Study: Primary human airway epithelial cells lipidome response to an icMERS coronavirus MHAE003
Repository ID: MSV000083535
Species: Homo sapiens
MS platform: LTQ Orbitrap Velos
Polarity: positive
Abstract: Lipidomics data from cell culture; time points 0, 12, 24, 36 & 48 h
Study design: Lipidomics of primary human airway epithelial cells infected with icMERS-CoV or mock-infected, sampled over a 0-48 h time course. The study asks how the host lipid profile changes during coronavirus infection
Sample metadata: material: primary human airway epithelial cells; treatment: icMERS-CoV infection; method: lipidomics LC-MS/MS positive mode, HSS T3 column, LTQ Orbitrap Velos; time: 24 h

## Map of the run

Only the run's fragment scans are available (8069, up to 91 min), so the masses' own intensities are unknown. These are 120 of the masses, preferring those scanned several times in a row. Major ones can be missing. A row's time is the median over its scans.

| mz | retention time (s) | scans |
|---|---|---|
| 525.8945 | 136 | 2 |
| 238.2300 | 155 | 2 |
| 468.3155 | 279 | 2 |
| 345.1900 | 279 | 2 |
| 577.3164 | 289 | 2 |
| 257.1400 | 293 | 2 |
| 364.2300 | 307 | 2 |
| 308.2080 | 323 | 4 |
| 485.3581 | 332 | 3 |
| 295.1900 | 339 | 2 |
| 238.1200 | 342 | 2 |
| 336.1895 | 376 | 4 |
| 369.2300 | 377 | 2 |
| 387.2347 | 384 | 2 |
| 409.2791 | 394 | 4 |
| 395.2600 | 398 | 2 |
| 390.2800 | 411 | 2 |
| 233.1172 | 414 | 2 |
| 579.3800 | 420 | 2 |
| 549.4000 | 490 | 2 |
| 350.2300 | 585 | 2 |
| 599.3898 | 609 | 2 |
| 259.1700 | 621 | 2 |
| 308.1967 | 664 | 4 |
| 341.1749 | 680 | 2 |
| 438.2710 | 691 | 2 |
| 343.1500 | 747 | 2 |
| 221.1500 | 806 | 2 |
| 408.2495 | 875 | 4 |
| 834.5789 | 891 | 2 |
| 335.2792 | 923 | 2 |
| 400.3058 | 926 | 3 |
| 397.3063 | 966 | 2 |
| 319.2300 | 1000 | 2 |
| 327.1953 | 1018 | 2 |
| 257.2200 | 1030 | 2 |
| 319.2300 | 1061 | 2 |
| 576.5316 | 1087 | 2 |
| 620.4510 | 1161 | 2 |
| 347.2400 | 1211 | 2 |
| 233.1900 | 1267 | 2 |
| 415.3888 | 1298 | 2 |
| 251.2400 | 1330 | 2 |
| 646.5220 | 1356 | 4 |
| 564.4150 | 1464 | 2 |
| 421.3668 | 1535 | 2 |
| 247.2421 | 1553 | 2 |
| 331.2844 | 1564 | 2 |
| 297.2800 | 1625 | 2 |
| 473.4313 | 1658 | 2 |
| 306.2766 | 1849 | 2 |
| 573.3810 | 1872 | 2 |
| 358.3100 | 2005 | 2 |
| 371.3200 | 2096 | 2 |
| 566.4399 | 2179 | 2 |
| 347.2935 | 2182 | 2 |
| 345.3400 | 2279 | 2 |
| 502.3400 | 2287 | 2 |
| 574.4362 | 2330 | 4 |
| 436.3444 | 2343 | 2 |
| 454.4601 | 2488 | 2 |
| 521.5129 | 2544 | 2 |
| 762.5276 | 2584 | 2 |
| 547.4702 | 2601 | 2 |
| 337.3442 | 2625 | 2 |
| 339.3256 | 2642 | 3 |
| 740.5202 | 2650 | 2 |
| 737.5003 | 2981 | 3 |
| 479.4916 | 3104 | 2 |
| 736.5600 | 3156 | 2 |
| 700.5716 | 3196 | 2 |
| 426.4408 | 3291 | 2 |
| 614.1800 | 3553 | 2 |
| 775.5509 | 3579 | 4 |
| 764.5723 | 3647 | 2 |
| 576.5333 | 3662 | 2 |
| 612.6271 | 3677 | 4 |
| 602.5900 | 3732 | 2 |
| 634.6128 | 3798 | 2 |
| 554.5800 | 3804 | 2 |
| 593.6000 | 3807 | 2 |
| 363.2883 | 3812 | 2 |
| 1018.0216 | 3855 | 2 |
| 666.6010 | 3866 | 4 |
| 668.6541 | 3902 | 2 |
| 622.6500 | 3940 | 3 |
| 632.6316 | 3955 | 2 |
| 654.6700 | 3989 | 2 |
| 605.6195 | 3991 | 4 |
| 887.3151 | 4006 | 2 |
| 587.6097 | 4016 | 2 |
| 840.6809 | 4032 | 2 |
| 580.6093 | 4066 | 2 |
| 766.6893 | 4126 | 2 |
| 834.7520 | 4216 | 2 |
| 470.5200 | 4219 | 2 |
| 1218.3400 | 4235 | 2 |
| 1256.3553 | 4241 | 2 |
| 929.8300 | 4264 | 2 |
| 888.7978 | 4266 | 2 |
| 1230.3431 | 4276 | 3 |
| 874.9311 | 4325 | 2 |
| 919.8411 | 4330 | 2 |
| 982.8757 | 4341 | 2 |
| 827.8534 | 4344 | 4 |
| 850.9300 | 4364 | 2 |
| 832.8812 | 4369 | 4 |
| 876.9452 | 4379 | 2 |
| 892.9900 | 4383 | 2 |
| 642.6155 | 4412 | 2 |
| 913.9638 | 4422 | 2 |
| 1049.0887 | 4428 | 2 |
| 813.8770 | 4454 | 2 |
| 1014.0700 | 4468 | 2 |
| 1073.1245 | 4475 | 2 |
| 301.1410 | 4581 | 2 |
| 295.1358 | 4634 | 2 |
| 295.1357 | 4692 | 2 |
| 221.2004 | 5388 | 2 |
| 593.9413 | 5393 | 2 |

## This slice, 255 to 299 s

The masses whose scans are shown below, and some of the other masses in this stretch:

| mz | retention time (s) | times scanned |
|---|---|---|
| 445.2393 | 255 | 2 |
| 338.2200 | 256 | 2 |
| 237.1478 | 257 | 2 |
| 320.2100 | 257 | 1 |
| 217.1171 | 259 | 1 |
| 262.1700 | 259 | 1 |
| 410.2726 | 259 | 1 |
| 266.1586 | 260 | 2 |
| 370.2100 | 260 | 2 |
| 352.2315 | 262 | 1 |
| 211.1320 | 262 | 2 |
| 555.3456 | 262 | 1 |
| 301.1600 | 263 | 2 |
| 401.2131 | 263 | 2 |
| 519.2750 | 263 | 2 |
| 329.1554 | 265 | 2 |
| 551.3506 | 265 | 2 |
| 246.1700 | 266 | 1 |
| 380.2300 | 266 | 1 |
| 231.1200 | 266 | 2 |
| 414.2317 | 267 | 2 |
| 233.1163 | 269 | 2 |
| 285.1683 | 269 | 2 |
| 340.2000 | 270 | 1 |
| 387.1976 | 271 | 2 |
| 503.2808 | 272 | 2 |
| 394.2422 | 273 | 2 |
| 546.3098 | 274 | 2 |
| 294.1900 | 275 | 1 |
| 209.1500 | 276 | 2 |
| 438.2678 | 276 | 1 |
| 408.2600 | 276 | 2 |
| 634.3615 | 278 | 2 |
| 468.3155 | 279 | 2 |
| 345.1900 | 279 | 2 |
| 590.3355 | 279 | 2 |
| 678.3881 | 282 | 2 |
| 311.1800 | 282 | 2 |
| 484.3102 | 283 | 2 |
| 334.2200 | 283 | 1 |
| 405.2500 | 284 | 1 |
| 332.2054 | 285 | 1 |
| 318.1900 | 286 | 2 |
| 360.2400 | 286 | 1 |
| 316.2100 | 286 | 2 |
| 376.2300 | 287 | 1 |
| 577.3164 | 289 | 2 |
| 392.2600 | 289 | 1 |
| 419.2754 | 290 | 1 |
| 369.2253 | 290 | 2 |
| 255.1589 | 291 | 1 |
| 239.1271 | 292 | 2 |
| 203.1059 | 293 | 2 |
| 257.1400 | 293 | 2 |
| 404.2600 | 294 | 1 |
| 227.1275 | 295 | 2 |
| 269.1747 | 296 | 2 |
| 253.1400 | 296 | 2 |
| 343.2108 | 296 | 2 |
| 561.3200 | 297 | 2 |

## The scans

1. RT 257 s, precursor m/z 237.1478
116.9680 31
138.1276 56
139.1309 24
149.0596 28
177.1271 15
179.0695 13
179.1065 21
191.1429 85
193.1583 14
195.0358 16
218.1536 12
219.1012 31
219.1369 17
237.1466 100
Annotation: Ion formula C14H21O3+; adduct and structure open. Confidence 1.00.
Peaks: 149.0596: C9H9O2+ loss of C5H12O | 177.1271: C12H17O+ loss of C2H4O2 | 179.0695: C10H11O3+ loss of C4H10 | 179.1065: C11H15O2+ loss of C3H6O | 191.1429: C13H19O+ loss of CH2O2 | 193.1583: C13H21O+ loss of CO2 | 219.1369: C14H19O2+ loss of H2O | 237.1466: C14H21O3+ (precursor)

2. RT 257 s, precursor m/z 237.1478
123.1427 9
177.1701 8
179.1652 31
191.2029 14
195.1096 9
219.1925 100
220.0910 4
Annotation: Ion formula C14H21O3+; adduct and structure open. This scan alone may not settle the call. Some main peaks are unassigned, so the spectrum may be mixed.

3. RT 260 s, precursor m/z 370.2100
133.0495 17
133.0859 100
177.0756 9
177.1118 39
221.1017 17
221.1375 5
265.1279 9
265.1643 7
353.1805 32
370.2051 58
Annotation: Unknown.

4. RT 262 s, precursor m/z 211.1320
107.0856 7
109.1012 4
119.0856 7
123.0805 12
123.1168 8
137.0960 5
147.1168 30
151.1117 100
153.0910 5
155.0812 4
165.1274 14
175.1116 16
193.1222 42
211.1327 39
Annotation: Ion formula C12H19O3+; adduct and structure open. Confidence 0.92.
Peaks: 107.0856: C8H11+ | 109.1012: C8H13+ | 119.0856: C9H11+ loss of C3H8O3 | 123.0805: C8H11O+ loss of C4H8O2 | 123.1168: C9H15+ loss of C3H4O3 | 137.0960: C9H13O+ loss of C3H6O2 | 147.1168: C11H15+ loss of CH2O2 + H2O | 151.1117: C10H15O+ loss of C2H4O2 | 153.0910: C9H13O2+ loss of C3H6O | 165.1274: C11H17O+ loss of CH2O2 | 175.1116: C12H15O+ loss of 2 H2O | 193.1222: C12H17O2+ loss of H2O | 211.1327: C12H19O3+ (precursor)

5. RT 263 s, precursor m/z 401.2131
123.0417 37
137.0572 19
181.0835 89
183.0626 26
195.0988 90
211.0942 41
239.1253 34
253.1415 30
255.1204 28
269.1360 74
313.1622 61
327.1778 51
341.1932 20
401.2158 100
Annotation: Precursor loses C2H4O2 to 341.1932.

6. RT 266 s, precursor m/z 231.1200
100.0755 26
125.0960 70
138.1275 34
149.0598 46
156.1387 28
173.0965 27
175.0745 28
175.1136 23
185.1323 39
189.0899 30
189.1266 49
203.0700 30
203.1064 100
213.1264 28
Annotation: Small ions: 138.1275 C9H16N+.

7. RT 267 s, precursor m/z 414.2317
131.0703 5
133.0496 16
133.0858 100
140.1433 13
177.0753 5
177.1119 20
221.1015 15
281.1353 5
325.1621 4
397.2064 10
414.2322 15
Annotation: Precursor loses NH3 to 397.2064. Ranked ion formulas (unconfirmed): C17H36NO10+, score 0.73. If C17H36NO10+: peaks explained: 397.2064 C17H33O10+, 325.1621 C17H25O6+, 221.1015 C9H17O6+, 177.1119 C8H17O4+, 177.0753 C7H13O5+, 133.0858 C6H13O3+, 133.0496 C5H9O4+, 131.0703 C6H11O3+.

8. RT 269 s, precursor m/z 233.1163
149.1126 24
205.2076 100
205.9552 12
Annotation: Ion formula C14H17O3+; adduct and structure open. This scan alone may not settle the call. Some main peaks are unassigned, so the spectrum may be mixed.

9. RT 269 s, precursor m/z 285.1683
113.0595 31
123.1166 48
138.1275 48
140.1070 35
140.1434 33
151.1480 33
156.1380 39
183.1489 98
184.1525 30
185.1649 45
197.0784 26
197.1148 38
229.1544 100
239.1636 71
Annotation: Precursor loses CH2O2 to 239.1636, C6H10O5 to 123.1166. Small ions: 151.1480 C11H19+, 140.1434 C9H18N+, 138.1275 C9H16N+, 123.1166 C9H15+.

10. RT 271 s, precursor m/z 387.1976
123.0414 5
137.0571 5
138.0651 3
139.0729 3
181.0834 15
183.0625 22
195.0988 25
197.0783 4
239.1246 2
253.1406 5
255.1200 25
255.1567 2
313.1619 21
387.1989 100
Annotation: Likely formula C17H32O8 ([M+Na]+, ion C17H32NaO8+). Confidence 0.86.
Peaks: 123.0414: C5H8NaO2+ | 137.0571: C6H10NaO2+ | 139.0729: C6H12NaO2+ | 181.0834: C8H14NaO3+ | 183.0625: C7H12NaO4+ | 195.0988: C9H16NaO3+ | 197.0783: C8H14NaO4+ | 239.1246: C11H20NaO4+ | 253.1406: C12H22NaO4+ | 255.1200: C11H20NaO5+ | 255.1567: C12H24NaO4+ | 313.1619: C14H26NaO6+ loss of C3H6O2 | 387.1989: C17H32NaO8+ (precursor)

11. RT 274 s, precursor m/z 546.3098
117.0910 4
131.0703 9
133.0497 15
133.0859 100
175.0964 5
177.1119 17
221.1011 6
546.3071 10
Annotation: Likely formula C23H44O13 ([M+NH4]+, ion C23H48NO13+). Confidence 0.83.
Peaks: 117.0910: C6H13O2+ | 131.0703: C6H11O3+ | 133.0497: C5H9O4+ | 133.0859: C6H13O3+ | 175.0964: C8H15O4+ | 177.1119: C8H17O4+ | 221.1011: C9H17O6+ | 546.3071: C23H48NO13+ (precursor)
Structure candidates for C23H44O13 [M+NH4]+, most likely first: C=COCCOCCOCCOCCOCCOCCOCCOCCOCCOCCOC(=O)O (in silico) (9%) | O=CCOCCOCCOCCOCCOCCOCCOCCOCCOCCOCCC(=O)O (4%) | CC(=O)OCCOCCOCCOCCOCCOCCOCCOCCOCCOCCC(=O)O (3%) | C=COC(=O)OCCOCCOCCOCCOCCOCCOCCOCCOCCOCCO (in silico) (3%) | something else (81%)

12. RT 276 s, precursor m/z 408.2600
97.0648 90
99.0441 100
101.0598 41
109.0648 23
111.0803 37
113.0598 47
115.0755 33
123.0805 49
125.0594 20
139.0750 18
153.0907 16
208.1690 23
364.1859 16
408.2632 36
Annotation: Best ion formula, uncertain: C19H38NO8+. Confidence 0.77.
Peaks: 97.0648: C6H9O+ | 99.0441: C5H7O2+ | 101.0598: C5H9O2+ | 109.0648: C7H9O+ | 111.0803: C7H11O+ | 113.0598: C6H9O2+ | 115.0755: C6H11O2+ | 123.0805: C8H11O+ | 125.0594: C7H9O2+ | 139.0750: C8H11O2+ | 153.0907: C9H13O2+ | 208.1690: C13H22NO+ | 408.2632: C19H38NO8+ (precursor)

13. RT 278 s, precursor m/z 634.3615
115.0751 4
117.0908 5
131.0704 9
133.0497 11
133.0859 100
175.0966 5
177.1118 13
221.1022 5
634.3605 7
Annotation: Likely formula C27H52O15 ([M+NH4]+, ion C27H56NO15+). Confidence 0.88.
Peaks: 115.0751: C6H11O2+ | 117.0908: C6H13O2+ | 131.0704: C6H11O3+ | 133.0497: C5H9O4+ | 133.0859: C6H13O3+ | 175.0966: C8H15O4+ | 177.1118: C8H17O4+ | 221.1022: C9H17O6+ | 634.3605: C27H56NO15+ (precursor)
Structure candidates for C27H52O15 [M+NH4]+, most likely first: C=COCCOCCOCCOCCOCCOCCOCCOCCOCCOCCOCCOCCOC(=O)O (in silico) (9%) | CC(=O)OCCOCCOCCOCCOCCOCCOCCOCCOCCOCCOCCOCCC(=O)O (3%) | C=COC(=O)OCCOCCOCCOCCOCCOCCOCCOCCOCCOCCOCCOCCO (in silico) (3%) | something else (85%)

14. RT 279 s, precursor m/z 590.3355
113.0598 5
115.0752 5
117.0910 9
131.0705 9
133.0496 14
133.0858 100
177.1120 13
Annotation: Likely formula C25H48O14 ([M+NH4]+, ion C25H52NO14+). Confidence 0.93.
Peaks: 113.0598: C6H9O2+ | 115.0752: C6H11O2+ | 117.0910: C6H13O2+ | 131.0705: C6H11O3+ | 133.0496: C5H9O4+ | 133.0858: C6H13O3+ | 177.1120: C8H17O4+
Structure candidates, most likely first: C=COCCOCCOCCOCCOCCOCCOCCOCCOCCOCCOCCOC(=O)O as [M+NH4]+ (in silico) (7%) | NCCOCCOCCOCCOCCOCCOCCOCCOCCOCCOCCOCCOC(=O)O as [M+H]+ (6%) | C=COC(=O)OCCOCCOCCOCCOCCOCCOCCOCCOCCOCCOCCO as [M+NH4]+ (in silico) (4%) | something else (83%)

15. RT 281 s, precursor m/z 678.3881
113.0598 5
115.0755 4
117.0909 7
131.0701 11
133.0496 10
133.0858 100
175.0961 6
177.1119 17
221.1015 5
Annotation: Likely formula C29H56O16 ([M+NH4]+, ion C29H60NO16+). Confidence 0.92.
Peaks: 113.0598: C6H9O2+ | 115.0755: C6H11O2+ | 117.0909: C6H13O2+ | 131.0701: C6H11O3+ | 133.0496: C5H9O4+ | 133.0858: C6H13O3+ | 175.0961: C8H15O4+ | 177.1119: C8H17O4+ | 221.1015: C9H17O6+
Structure candidates for C29H56O16 [M+NH4]+, most likely first: C=COCCOCCOCCOCCOCCOCCOCCOCCOCCOCCOCCOCCOCCOC(=O)O (in silico) (7%) | CC(C)(C)OC(=O)COCCOCCOCCOCCOCCOCCOCCOCCOCCOCCOCCOC(=O)O (in silico) (5%) | something else (88%)

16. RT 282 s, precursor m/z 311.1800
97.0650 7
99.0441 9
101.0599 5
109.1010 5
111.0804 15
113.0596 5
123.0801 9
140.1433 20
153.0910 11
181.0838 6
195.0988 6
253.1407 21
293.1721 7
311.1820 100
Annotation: Small ions: 140.1433 C9H18N+, 109.1010 C8H13+. Ranked ion formulas (unconfirmed): C12H27N2O7+, score 0.31.

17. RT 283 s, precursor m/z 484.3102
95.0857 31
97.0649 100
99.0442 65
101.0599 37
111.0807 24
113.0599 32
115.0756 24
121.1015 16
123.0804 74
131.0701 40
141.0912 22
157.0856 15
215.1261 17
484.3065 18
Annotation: Likely formula C22H42O10 ([M+NH4]+, ion C22H46NO10+). Confidence 0.73.
Peaks: 95.0857: C7H11+ | 97.0649: C6H9O+ | 99.0442: C5H7O2+ | 101.0599: C5H9O2+ | 111.0807: C7H11O+ | 113.0599: C6H9O2+ | 115.0756: C6H11O2+ | 121.1015: C9H13+ | 123.0804: C8H11O+ | 131.0701: C6H11O3+ | 141.0912: C8H13O2+ | 157.0856: C8H13O3+ | 484.3065: C22H46NO10+ (precursor)

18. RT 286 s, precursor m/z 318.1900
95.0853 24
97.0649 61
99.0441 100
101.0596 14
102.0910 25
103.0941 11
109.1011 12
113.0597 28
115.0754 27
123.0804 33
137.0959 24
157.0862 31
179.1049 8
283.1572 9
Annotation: Ion formula C15H28NO6+; adduct and structure open. Confidence 0.98.
Peaks: 95.0853: C7H11+ | 97.0649: C6H9O+ | 99.0441: C5H7O2+ | 101.0596: C5H9O2+ | 109.1011: C8H13+ | 113.0597: C6H9O2+ | 115.0754: C6H11O2+ | 123.0804: C8H11O+ | 137.0959: C9H13O+ | 157.0862: C8H13O3+

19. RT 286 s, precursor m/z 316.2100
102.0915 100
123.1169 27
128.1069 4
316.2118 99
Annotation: Likely formula C16H29NO5 ([M+H]+, ion C16H30NO5+). Confidence 0.91. Class: Fatty Acyls.
Peaks: 102.0915: C5H12NO+ | 123.1169: C9H15+ | 128.1069: C7H14NO+ | 316.2118: C16H30NO5+ (precursor)
Structure candidates for C16H29NO5 [M+H]+, most likely first: COC(=O)CCC(=O)OCCN1C(C)(C)CC(O)CC1(C)C (11%) | CC1(C)CC(OC(=O)CCCC(=O)O)CC(C)(C)N1CCO (in silico) (3%) | COC(=O)CCC(=O)OC1CC(C)(C)N(CCO)C(C)(C)C1 (in silico) (3%) | something else (83%)

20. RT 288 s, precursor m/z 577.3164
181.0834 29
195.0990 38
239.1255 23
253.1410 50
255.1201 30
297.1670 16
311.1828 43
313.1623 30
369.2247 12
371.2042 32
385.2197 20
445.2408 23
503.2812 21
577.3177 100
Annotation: Ranked ion formulas (unconfirmed): C26H50NaO12+, score 0.11.

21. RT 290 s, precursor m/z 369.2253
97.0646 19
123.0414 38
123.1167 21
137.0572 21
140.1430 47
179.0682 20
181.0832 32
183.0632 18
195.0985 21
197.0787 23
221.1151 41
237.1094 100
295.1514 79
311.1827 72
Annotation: Small ions: 140.1430 C9H18N+, 123.1167 C9H15+.

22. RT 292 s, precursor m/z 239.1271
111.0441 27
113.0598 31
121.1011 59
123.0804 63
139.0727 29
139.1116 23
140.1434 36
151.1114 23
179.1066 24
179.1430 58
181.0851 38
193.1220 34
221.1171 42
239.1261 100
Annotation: Ion formula C13H19O4+; adduct and structure open. Confidence 0.99.
Peaks: 111.0441: C6H7O2+ | 113.0598: C6H9O2+ | 121.1011: C9H13+ | 123.0804: C8H11O+ | 139.1116: C9H15O+ | 151.1114: C10H15O+ loss of C3H4O3 | 179.1066: C11H15O2+ loss of C2H4O2 | 181.0851: C10H13O3+ loss of C3H6O | 193.1220: C12H17O2+ loss of CH2O2 | 221.1171: C13H17O3+ loss of H2O | 239.1261: C13H19O4+ (precursor)

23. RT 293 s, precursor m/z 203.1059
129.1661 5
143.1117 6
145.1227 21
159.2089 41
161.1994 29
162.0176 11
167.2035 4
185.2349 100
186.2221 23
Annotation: Ion formula C13H15O2+; adduct and structure open. This scan alone may not settle the call. Some main peaks are unassigned, so the spectrum may be mixed.

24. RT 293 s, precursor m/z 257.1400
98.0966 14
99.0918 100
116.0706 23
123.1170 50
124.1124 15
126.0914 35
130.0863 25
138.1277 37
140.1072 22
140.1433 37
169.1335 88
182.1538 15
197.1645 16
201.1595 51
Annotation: Small ions: 140.1433 C9H18N+, 138.1277 C9H16N+, 124.1124 C8H14N+, 123.1170 C9H15+, 99.0918 C5H11N2+, 98.0966 C6H12N+.

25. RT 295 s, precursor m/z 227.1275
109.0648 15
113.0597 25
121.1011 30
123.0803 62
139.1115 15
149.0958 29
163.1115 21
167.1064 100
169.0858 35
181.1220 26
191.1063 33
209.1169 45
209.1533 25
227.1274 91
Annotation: Likely formula C12H18O4 ([M+H]+, ion C12H19O4+). Confidence 0.87.
Peaks: 109.0648: C7H9O+ | 113.0597: C6H9O2+ | 121.1011: C9H13+ | 123.0803: C8H11O+ | 139.1115: C9H15O+ loss of C3H4O3 | 149.0958: C10H13O+ loss of C2H6O3 | 163.1115: C11H15O+ loss of CH2O2 + H2O | 167.1064: C10H15O2+ loss of C2H4O2 | 169.0858: C9H13O3+ loss of C3H6O | 181.1220: C11H17O2+ loss of CH2O2 | 191.1063: C12H15O2+ loss of 2 H2O | 209.1169: C12H17O3+ loss of H2O | 227.1274: C12H19O4+ (precursor)

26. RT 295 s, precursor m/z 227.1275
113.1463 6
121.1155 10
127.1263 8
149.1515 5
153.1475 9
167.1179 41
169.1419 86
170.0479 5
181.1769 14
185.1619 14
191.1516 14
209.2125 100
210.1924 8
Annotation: Ion formula C12H19O4+; adduct and structure open. This scan alone may not settle the call. Some main peaks are unassigned, so the spectrum may be mixed.

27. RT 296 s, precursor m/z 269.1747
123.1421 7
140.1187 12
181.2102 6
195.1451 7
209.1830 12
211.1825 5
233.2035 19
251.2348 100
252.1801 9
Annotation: Ion formula C15H25O4+; adduct and structure open. This scan alone may not settle the call. Some main peaks are unassigned, so the spectrum may be mixed.

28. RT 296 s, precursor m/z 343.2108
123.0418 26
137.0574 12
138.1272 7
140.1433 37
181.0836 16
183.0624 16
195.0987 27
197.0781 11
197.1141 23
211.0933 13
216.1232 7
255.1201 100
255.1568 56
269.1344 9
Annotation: Small ions: 140.1433 C9H18N+, 138.1272 C9H16N+.

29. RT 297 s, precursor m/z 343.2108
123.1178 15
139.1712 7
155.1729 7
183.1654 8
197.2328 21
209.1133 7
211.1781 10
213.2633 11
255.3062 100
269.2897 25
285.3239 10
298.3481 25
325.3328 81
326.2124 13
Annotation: Small ions: 123.1178 C9H15+.

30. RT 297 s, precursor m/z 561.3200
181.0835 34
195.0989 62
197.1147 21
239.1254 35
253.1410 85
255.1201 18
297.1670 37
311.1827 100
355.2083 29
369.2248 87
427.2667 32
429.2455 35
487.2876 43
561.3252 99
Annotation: Best ion formula, uncertain: C26H50NaO11+. Confidence 0.59.
Peaks: 181.0835: C8H14NaO3+ | 195.0989: C9H16NaO3+ | 197.1147: C9H18NaO3+ | 239.1254: C11H20NaO4+ | 253.1410: C12H22NaO4+ | 255.1201: C11H20NaO5+ | 297.1670: C14H26NaO5+ | 311.1827: C15H28NaO5+ | 355.2083: C17H32NaO6+ | 369.2248: C18H34NaO6+ | 429.2455: C20H38NaO8+ | 561.3252: C26H50NaO11+ (precursor)

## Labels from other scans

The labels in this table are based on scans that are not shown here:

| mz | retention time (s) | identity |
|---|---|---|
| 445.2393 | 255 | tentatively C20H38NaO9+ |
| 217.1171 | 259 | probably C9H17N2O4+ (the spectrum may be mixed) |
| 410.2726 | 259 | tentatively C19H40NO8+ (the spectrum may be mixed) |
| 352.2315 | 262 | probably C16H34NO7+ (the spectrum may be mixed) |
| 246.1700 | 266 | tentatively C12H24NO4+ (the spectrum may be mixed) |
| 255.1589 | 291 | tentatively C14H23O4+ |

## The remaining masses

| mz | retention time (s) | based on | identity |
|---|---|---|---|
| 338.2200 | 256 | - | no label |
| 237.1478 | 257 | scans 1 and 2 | C14H21O3+ |
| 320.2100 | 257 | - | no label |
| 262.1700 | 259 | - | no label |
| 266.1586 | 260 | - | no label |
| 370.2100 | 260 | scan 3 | no label |
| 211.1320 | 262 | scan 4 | C12H19O3+ |
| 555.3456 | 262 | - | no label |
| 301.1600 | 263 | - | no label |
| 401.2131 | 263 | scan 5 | no label |
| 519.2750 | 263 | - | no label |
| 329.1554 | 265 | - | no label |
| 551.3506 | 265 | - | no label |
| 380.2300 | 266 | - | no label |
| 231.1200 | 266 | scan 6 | no label |
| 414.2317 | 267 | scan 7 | no label |
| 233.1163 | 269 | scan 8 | probably C14H17O3+ (the spectrum may be mixed) |
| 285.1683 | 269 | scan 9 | no label |
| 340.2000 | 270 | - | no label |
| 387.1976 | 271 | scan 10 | probably C17H32O8 [M+Na]+ |
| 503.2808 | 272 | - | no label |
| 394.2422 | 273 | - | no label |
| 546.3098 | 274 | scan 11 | probably C23H44O13 [M+NH4]+ |
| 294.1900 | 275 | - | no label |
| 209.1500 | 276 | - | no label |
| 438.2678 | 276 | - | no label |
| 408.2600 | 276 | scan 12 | tentatively C19H38NO8+ |
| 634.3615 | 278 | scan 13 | probably C27H52O15 [M+NH4]+ |
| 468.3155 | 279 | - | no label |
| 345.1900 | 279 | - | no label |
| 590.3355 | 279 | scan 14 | probably C25H48O14 [M+NH4]+ |
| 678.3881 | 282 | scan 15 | probably C29H56O16 [M+NH4]+ |
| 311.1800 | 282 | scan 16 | no label |
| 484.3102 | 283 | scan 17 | probably C22H42O10 [M+NH4]+ |
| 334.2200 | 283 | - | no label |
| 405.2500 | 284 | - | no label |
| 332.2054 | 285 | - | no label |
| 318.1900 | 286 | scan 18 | C15H28NO6+ |
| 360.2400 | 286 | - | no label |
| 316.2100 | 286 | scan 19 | probably C16H29NO5 [M+H]+ |
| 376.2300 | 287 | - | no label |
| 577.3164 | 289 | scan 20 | no label |
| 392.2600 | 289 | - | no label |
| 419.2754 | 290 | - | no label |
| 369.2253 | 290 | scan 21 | no label |
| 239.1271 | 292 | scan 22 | C13H19O4+ |
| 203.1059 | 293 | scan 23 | probably C13H15O2+ (the spectrum may be mixed) |
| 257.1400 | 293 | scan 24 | no label |
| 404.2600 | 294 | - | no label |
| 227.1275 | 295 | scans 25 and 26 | probably C12H18O4 [M+H]+ |
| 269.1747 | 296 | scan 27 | probably C15H25O4+ (the spectrum may be mixed) |
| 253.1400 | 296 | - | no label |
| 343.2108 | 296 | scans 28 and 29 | no label |
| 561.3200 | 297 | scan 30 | tentatively C26H50NaO11+ |